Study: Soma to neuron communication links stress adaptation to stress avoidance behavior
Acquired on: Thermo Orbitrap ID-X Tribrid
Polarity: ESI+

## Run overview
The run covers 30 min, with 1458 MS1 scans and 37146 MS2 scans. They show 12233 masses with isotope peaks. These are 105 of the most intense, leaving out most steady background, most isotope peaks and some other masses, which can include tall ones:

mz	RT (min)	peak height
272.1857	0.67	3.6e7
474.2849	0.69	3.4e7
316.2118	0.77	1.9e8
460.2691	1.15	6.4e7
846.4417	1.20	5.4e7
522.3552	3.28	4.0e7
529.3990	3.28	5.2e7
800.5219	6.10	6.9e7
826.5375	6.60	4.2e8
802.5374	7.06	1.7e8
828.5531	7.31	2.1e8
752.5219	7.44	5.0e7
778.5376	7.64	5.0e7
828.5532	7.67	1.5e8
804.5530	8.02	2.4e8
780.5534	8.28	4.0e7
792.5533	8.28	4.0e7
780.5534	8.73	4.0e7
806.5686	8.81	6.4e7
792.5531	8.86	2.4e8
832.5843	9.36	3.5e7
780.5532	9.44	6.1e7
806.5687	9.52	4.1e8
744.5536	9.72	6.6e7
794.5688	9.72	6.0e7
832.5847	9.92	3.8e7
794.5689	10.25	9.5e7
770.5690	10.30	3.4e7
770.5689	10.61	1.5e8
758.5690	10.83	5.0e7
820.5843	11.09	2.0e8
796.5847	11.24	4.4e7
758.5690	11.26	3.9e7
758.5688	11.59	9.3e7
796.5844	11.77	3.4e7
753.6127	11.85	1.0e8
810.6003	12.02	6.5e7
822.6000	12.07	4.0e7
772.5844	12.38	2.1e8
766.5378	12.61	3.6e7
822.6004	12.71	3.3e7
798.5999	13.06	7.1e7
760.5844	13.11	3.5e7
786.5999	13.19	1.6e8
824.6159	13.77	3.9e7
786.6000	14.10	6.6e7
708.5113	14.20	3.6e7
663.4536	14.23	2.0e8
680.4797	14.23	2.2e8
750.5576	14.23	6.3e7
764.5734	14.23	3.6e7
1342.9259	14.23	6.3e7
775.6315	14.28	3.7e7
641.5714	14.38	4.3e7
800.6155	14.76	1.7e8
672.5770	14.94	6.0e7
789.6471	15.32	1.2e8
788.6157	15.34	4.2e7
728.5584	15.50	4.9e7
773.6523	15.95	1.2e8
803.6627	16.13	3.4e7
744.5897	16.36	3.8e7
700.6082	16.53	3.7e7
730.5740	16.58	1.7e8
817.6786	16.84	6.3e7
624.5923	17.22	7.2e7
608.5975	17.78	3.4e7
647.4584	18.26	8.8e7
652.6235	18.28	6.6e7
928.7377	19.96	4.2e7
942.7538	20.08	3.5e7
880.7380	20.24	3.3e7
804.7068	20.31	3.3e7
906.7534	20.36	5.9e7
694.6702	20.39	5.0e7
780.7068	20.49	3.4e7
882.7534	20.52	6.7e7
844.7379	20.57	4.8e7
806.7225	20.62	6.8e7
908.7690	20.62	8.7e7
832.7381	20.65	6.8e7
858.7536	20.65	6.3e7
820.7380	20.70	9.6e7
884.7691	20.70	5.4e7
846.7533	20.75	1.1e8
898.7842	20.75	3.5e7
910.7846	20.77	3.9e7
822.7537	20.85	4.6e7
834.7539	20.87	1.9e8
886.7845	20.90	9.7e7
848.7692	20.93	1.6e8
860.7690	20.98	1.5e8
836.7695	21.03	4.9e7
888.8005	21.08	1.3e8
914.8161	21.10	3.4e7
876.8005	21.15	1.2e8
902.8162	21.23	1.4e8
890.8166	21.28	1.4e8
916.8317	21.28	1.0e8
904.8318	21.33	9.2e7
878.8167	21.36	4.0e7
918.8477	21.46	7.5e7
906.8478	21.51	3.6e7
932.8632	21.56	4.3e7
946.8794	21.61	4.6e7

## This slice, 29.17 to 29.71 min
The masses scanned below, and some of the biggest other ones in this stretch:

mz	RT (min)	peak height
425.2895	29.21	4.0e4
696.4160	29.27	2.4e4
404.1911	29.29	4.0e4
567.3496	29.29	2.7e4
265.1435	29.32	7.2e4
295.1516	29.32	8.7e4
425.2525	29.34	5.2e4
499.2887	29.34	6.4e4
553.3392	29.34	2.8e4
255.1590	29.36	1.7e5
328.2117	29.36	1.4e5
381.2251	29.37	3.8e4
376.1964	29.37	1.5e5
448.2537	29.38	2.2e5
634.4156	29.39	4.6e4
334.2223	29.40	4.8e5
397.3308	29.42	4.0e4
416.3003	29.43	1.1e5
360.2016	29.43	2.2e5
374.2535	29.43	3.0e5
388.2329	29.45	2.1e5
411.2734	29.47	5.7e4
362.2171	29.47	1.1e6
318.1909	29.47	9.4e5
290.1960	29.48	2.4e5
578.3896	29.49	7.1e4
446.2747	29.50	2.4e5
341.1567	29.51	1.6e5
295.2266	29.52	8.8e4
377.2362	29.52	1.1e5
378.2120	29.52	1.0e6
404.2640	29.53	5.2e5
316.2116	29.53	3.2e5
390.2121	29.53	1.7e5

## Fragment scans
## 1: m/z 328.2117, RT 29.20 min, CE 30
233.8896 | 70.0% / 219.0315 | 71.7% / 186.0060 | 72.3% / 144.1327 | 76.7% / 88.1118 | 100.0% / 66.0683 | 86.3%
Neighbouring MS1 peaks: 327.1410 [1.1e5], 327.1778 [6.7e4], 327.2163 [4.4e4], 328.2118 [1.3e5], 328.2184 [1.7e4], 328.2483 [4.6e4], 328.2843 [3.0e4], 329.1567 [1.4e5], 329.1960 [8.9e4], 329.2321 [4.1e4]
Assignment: Ion formula probably C17H30NO5+. Much of the strong signal is not assigned to this ion. The spectrum may be mixed.

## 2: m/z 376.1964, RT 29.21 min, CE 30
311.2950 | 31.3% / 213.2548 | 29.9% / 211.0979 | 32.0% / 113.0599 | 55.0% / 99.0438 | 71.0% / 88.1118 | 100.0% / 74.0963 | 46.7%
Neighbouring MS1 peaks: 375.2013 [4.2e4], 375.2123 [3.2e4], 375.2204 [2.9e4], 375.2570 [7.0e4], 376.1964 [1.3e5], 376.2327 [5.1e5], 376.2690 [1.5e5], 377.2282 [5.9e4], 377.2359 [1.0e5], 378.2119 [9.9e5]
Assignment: Ion formula probably C17H30NO8+. This scan alone may not settle the call. (p = 0.84) The spectrum may be mixed.
Annotated peaks:
- 99.0438: C5H7O2+
- 113.0599: C6H9O2+
- 211.0979: C14H13NO+•

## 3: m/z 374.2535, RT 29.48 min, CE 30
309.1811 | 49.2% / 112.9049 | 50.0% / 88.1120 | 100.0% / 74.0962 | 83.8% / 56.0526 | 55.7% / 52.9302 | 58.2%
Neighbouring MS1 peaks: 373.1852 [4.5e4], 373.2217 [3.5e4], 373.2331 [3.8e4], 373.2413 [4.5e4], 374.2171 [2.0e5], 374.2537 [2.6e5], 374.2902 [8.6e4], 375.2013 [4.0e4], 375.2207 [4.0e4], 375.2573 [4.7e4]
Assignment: Ion formula probably C19H36NO6+. This scan alone may not settle the call. Much of the strong signal is not assigned to this ion. The spectrum may be mixed.

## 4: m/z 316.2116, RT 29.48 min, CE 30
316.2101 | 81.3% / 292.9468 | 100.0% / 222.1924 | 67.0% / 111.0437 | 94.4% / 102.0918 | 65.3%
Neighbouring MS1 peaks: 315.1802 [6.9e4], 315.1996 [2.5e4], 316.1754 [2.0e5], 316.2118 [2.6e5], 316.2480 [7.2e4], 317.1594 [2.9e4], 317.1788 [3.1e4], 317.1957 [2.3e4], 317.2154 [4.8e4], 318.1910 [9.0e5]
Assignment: Ion formula C16H30NO5+; adduct and structure open. This scan alone may not settle the call. The spectrum may be mixed.

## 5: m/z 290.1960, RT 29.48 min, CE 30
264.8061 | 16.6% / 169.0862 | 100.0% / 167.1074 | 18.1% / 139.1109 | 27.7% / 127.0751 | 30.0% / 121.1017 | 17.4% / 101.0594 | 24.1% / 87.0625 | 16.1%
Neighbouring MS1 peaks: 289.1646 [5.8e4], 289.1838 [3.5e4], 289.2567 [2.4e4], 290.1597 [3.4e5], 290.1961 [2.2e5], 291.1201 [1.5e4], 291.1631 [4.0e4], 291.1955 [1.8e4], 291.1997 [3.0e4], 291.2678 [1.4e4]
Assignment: Ion formula probably C14H28NO5+. Much of the strong signal is not assigned to this ion. The spectrum may be mixed.

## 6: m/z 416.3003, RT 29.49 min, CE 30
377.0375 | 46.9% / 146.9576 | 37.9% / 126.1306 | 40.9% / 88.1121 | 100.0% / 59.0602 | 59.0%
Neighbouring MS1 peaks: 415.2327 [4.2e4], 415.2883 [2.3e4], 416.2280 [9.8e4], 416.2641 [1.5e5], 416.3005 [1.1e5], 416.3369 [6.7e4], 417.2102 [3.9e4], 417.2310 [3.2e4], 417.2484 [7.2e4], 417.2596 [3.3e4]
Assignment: Ion formula probably C22H42NO6+. This scan alone may not settle the call. Much of the strong signal is not assigned to this ion. The spectrum may be mixed.

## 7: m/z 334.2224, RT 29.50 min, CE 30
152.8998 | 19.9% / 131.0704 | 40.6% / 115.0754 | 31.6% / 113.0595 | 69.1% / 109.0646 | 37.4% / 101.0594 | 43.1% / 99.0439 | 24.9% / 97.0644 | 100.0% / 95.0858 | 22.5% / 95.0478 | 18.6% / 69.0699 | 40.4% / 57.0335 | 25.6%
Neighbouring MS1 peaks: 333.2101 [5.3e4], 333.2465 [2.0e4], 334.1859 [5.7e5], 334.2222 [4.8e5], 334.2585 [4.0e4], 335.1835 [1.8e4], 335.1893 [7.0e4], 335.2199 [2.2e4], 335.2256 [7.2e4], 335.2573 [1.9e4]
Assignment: C16H32NO6+; most likely C16H28O6 as [M+NH4]+. No structure assigned. (p = 0.73) The spectrum may be mixed.
Annotated peaks:
- 57.0335: C3H5O+
- 69.0699: C5H9+
- 95.0858: C7H11+
- 97.0644: C6H9O+
- 99.0439: C5H7O2+
- 101.0594: C5H9O2+
- 109.0646: C7H9O+
- 113.0595: C6H9O2+
- 115.0754: C6H11O2+
- 131.0704: C6H11O3+

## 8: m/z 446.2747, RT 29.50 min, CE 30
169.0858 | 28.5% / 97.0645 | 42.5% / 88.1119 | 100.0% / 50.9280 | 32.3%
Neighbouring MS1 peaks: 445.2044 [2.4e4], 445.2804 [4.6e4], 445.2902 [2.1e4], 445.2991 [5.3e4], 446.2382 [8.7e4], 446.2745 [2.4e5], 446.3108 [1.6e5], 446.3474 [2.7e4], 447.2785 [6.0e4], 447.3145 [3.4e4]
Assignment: Ion formula probably C22H40NO8+. (p = 0.85) The spectrum may be mixed.
Annotated peaks:
- 88.1119: C5H14N+
- 97.0645: C6H9O+
- 169.0858: C9H13O3+

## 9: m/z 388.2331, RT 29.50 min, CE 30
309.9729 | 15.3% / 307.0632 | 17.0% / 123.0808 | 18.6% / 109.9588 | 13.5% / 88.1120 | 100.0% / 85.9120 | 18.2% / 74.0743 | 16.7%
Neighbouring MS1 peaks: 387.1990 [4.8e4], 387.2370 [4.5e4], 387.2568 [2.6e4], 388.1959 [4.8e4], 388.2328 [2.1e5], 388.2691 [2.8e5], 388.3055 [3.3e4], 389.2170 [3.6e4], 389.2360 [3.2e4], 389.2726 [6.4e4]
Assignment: Ion formula probably C19H34NO7+. This scan alone may not settle the call. (p = 0.86) The spectrum may be mixed.
Annotated peaks:
- 88.1120: C5H14N+
- 123.0808: C8H11O+

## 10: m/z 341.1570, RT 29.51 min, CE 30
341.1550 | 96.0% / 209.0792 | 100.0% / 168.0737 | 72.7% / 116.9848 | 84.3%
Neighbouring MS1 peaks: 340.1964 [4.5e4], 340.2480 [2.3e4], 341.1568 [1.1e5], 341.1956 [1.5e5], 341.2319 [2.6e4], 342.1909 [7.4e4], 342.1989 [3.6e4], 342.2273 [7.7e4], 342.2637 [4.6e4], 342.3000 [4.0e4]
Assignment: Ion formula C15H26NaO7+; adduct and structure open. Another ion of the same compound would help confirm this. The spectrum may be mixed.

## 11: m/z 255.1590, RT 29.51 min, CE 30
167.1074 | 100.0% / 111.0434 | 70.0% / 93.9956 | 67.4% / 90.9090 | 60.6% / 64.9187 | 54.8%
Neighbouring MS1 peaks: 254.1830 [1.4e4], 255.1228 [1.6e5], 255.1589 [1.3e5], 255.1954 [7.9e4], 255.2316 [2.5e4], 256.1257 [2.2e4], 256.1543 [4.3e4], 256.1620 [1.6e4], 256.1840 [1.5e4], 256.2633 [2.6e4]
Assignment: Ion formula probably C14H23O4+. This scan alone may not settle the call. Much of the strong signal is not assigned to this ion. The spectrum may be mixed.

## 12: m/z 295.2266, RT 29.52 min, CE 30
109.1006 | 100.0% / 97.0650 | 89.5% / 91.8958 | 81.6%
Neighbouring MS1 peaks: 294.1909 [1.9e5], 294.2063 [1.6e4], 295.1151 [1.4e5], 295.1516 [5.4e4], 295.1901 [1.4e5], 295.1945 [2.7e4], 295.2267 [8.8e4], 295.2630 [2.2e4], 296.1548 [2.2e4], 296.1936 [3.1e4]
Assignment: Ion formula C18H31O3+; adduct and structure open. (p = 0.94).
Annotated peaks:
- 97.0650: C6H9O+ (C12H22O2 lost)
- 109.1006: C8H13+ (C10H18O3 lost)

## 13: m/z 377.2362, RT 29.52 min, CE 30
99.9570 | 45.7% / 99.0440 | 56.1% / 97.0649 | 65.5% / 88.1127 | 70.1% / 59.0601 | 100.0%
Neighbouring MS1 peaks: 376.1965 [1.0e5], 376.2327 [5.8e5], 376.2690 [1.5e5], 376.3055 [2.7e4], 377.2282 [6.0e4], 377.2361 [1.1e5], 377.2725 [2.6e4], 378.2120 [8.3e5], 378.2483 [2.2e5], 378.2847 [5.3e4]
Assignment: Ion formula probably C18H34NO7+. What was isolated is the M+1 isotope of that ion. (p = 0.85) The spectrum may be mixed.

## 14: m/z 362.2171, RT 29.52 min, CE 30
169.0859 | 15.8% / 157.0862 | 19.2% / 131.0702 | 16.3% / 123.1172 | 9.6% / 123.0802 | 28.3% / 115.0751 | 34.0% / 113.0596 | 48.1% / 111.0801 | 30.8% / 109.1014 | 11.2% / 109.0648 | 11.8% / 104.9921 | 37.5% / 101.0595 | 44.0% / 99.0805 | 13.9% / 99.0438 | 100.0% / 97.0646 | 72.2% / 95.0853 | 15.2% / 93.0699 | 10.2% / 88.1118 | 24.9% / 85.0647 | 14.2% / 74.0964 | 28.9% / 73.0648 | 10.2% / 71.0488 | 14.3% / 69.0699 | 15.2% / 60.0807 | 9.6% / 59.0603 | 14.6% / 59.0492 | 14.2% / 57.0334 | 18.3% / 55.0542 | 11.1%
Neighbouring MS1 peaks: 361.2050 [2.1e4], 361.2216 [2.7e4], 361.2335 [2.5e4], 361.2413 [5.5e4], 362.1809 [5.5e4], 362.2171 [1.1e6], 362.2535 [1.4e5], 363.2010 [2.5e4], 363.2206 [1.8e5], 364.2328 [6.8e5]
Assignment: Ion formula probably C17H32NO7+. (p = 0.57).
Annotated peaks:
- 55.0542: C4H7+
- 57.0334: C3H5O+
- 59.0492: C3H7O+
- 69.0699: C5H9+
- 71.0488: C4H7O+
- 73.0648: C4H9O+
- 85.0647: C5H9O+
- 93.0699: C7H9+
- 95.0853: C7H11+
- 97.0646: C6H9O+
- 99.0438: C5H7O2+
- 99.0805: C6H11O+
- 101.0595: C5H9O2+
- 109.0648: C7H9O+
- 109.1014: C8H13+
- 111.0801: C7H11O+
- 113.0596: C6H9O2+
- 115.0751: C6H11O2+
- 123.0802: C8H11O+
- 123.1172: C9H15+
- 131.0702: C6H11O3+
- 157.0862: C8H13O3+
- 169.0859: C9H13O3+ (C8H19NO4 lost)

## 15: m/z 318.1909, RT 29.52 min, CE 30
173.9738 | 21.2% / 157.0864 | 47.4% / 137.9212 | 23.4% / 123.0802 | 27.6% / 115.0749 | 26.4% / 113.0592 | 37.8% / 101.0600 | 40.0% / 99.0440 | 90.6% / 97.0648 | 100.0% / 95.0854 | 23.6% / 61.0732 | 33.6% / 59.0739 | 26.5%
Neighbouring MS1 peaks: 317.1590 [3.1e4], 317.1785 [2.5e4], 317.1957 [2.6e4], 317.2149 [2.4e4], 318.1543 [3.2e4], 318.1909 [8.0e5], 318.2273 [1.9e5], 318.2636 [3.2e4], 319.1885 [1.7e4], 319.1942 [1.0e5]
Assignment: Ion formula probably C15H28NO6+. (p = 0.87).
Annotated peaks:
- 95.0854: C7H11+
- 97.0648: C6H9O+
- 99.0440: C5H7O2+
- 101.0600: C5H9O2+
- 113.0592: C6H9O2+
- 115.0749: C6H11O2+
- 123.0802: C8H11O+ (C7H17NO5 lost)
- 157.0864: C8H13O3+ (C7H15NO3 lost)

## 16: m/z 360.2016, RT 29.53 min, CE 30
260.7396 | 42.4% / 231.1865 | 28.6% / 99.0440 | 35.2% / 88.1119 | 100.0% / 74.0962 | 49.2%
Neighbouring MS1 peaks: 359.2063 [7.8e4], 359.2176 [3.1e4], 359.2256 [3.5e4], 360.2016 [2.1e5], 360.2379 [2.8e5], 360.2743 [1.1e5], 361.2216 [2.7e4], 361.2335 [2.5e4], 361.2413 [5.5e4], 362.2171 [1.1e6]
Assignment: Ion formula probably C17H30NO7+. This scan alone may not settle the call. (p = 0.83) The spectrum may be mixed.
Annotated peaks:
- 74.0962: C4H12N+
- 88.1119: C5H14N+
- 99.0440: C5H7O2+

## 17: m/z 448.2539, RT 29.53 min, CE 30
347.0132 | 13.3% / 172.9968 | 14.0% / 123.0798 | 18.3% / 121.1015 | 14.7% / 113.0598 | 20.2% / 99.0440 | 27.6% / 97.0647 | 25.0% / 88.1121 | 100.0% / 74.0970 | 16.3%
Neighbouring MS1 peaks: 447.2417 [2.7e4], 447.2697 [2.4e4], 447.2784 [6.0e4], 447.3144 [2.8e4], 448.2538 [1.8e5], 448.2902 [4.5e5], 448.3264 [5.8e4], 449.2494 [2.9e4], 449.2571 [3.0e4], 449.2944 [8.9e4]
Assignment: Fragments with one fitting formula: 123.0798 C8H11O+, 113.0598 C6H9O2+, 99.0440 C5H7O2+, 97.0647 C6H9O+, 88.1121 C5H14N+. The spectrum may be mixed.

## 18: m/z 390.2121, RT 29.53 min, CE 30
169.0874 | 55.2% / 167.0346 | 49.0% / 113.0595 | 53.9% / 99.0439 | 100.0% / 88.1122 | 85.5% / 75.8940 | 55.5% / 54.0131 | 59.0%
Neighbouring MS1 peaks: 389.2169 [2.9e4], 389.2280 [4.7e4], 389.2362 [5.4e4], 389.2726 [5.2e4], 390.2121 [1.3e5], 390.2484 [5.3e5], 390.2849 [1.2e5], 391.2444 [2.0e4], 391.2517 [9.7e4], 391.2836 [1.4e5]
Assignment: Ion formula probably C18H32NO8+. This scan alone may not settle the call. (p = 0.83) The spectrum may be mixed.
Annotated peaks:
- 88.1122: C5H14N+
- 99.0439: C5H7O2+
- 113.0595: C6H9O2+
- 169.0874: C12H11N+•

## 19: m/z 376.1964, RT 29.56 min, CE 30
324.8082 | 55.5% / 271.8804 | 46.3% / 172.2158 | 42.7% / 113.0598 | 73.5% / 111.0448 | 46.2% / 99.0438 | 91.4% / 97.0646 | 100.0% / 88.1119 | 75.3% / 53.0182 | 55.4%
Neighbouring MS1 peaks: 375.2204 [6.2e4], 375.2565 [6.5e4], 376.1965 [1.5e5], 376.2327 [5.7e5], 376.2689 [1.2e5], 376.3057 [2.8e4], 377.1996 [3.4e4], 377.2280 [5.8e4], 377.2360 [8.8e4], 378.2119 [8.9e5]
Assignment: Ion formula probably C17H30NO8+. (p = 0.57) The spectrum may be mixed.
Annotated peaks:
- 88.1119: C5H14N+
- 97.0646: C6H9O+
- 99.0438: C5H7O2+
- 111.0448: C6H7O2+
- 113.0598: C6H9O2+

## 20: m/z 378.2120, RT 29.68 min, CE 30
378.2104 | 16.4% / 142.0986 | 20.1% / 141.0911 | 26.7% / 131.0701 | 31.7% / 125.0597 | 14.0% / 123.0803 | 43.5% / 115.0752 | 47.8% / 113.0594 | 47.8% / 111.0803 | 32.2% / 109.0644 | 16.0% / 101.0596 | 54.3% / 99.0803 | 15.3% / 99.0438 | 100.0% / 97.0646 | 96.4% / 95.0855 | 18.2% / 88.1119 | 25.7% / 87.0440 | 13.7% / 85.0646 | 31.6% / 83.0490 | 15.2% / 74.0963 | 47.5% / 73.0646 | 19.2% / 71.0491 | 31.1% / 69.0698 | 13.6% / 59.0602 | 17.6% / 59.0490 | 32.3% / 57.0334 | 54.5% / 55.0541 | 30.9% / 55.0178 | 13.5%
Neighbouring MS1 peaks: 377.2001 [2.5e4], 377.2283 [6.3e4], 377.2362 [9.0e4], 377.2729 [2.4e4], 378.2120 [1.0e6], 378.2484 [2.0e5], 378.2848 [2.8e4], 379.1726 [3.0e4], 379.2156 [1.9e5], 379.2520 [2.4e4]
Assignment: Ion formula probably C17H32NO8+. This scan alone may not settle the call. (p = 0.89).
Annotated peaks:
- 55.0178: C3H3O+
- 55.0541: C4H7+
- 57.0334: C3H5O+
- 59.0490: C3H7O+
- 69.0698: C5H9+
- 71.0491: C4H7O+
- 73.0646: C4H9O+
- 83.0490: C5H7O+
- 85.0646: C5H9O+
- 87.0440: C4H7O2+
- 95.0855: C7H11+
- 97.0646: C6H9O+
- 99.0438: C5H7O2+
- 99.0803: C6H11O+
- 101.0596: C5H9O2+
- 109.0644: C7H9O+
- 111.0803: C7H11O+
- 113.0594: C6H9O2+
- 115.0752: C6H11O2+
- 123.0803: C8H11O+
- 125.0597: C7H9O2+
- 131.0701: C6H11O3+
- 141.0911: C8H13O2+
- 378.2104: precursor

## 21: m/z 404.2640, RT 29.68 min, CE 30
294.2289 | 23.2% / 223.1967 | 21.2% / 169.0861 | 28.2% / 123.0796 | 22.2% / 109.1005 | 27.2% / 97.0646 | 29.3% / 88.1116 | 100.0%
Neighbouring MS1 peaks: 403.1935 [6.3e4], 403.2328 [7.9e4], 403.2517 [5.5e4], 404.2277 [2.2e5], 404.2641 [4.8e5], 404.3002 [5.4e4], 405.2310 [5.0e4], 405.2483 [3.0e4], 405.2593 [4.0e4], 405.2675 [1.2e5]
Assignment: Ion formula probably C20H38NO7+. This scan alone may not settle the call. (p = 0.88).
Annotated peaks:
- 88.1116: C5H14N+
- 97.0646: C6H9O+
- 109.1005: C8H13+
- 123.0796: C8H11O+
- 169.0861: C9H13O3+

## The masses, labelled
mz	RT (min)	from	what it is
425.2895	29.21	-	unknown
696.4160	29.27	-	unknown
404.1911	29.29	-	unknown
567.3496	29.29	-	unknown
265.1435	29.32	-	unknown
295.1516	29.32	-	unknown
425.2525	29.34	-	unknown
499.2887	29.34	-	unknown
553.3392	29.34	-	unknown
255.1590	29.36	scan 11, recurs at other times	tentatively C14H23O4+ (the spectrum may be mixed) (perhaps background, or a peak's tail)
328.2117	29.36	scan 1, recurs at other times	tentatively C17H30NO5+ (the spectrum may be mixed) (perhaps background, or a peak's tail)
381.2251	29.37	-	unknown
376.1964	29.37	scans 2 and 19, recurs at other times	tentatively C17H30NO8+ (the spectrum may be mixed) (perhaps background, or a peak's tail)
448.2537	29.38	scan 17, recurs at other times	unknown (perhaps background, or a peak's tail)
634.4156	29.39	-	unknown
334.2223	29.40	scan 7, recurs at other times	probably C16H28O6 [M+NH4]+ (the spectrum may be mixed) (perhaps background, or a peak's tail)
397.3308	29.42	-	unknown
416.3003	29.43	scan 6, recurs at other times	tentatively C22H42NO6+ (the spectrum may be mixed) (perhaps background, or a peak's tail)
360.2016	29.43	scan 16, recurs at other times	tentatively C17H30NO7+ (the spectrum may be mixed) (perhaps background, or a peak's tail)
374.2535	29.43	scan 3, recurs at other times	tentatively C19H36NO6+ (the spectrum may be mixed) (perhaps background, or a peak's tail)
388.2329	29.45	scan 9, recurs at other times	tentatively C19H34NO7+ (the spectrum may be mixed) (perhaps background, or a peak's tail)
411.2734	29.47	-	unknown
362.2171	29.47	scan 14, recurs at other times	tentatively C17H32NO7+ (perhaps background, or a peak's tail)
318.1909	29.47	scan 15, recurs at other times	tentatively C15H28NO6+ (perhaps background, or a peak's tail)
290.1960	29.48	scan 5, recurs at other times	tentatively C14H28NO5+ (the spectrum may be mixed) (perhaps background, or a peak's tail)
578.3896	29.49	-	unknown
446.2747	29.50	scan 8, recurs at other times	tentatively C22H40NO8+ (the spectrum may be mixed) (perhaps background, or a peak's tail)
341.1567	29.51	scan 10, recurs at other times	probably C15H26NaO7+ (the spectrum may be mixed) (perhaps background, or a peak's tail)
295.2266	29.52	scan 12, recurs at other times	C18H31O3+ (perhaps background, or a peak's tail)
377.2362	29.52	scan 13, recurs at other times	perhaps an isotope peak of C18H34NO7+ (perhaps background, or a peak's tail)
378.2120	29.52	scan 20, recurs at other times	tentatively C17H32NO8+ (perhaps background, or a peak's tail)
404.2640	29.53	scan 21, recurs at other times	tentatively C20H38NO7+ (perhaps background, or a peak's tail)
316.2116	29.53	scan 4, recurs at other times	probably C16H30NO5+ (the spectrum may be mixed) (perhaps background, or a peak's tail)
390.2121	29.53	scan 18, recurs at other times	tentatively C18H32NO8+ (the spectrum may be mixed) (perhaps background, or a peak's tail)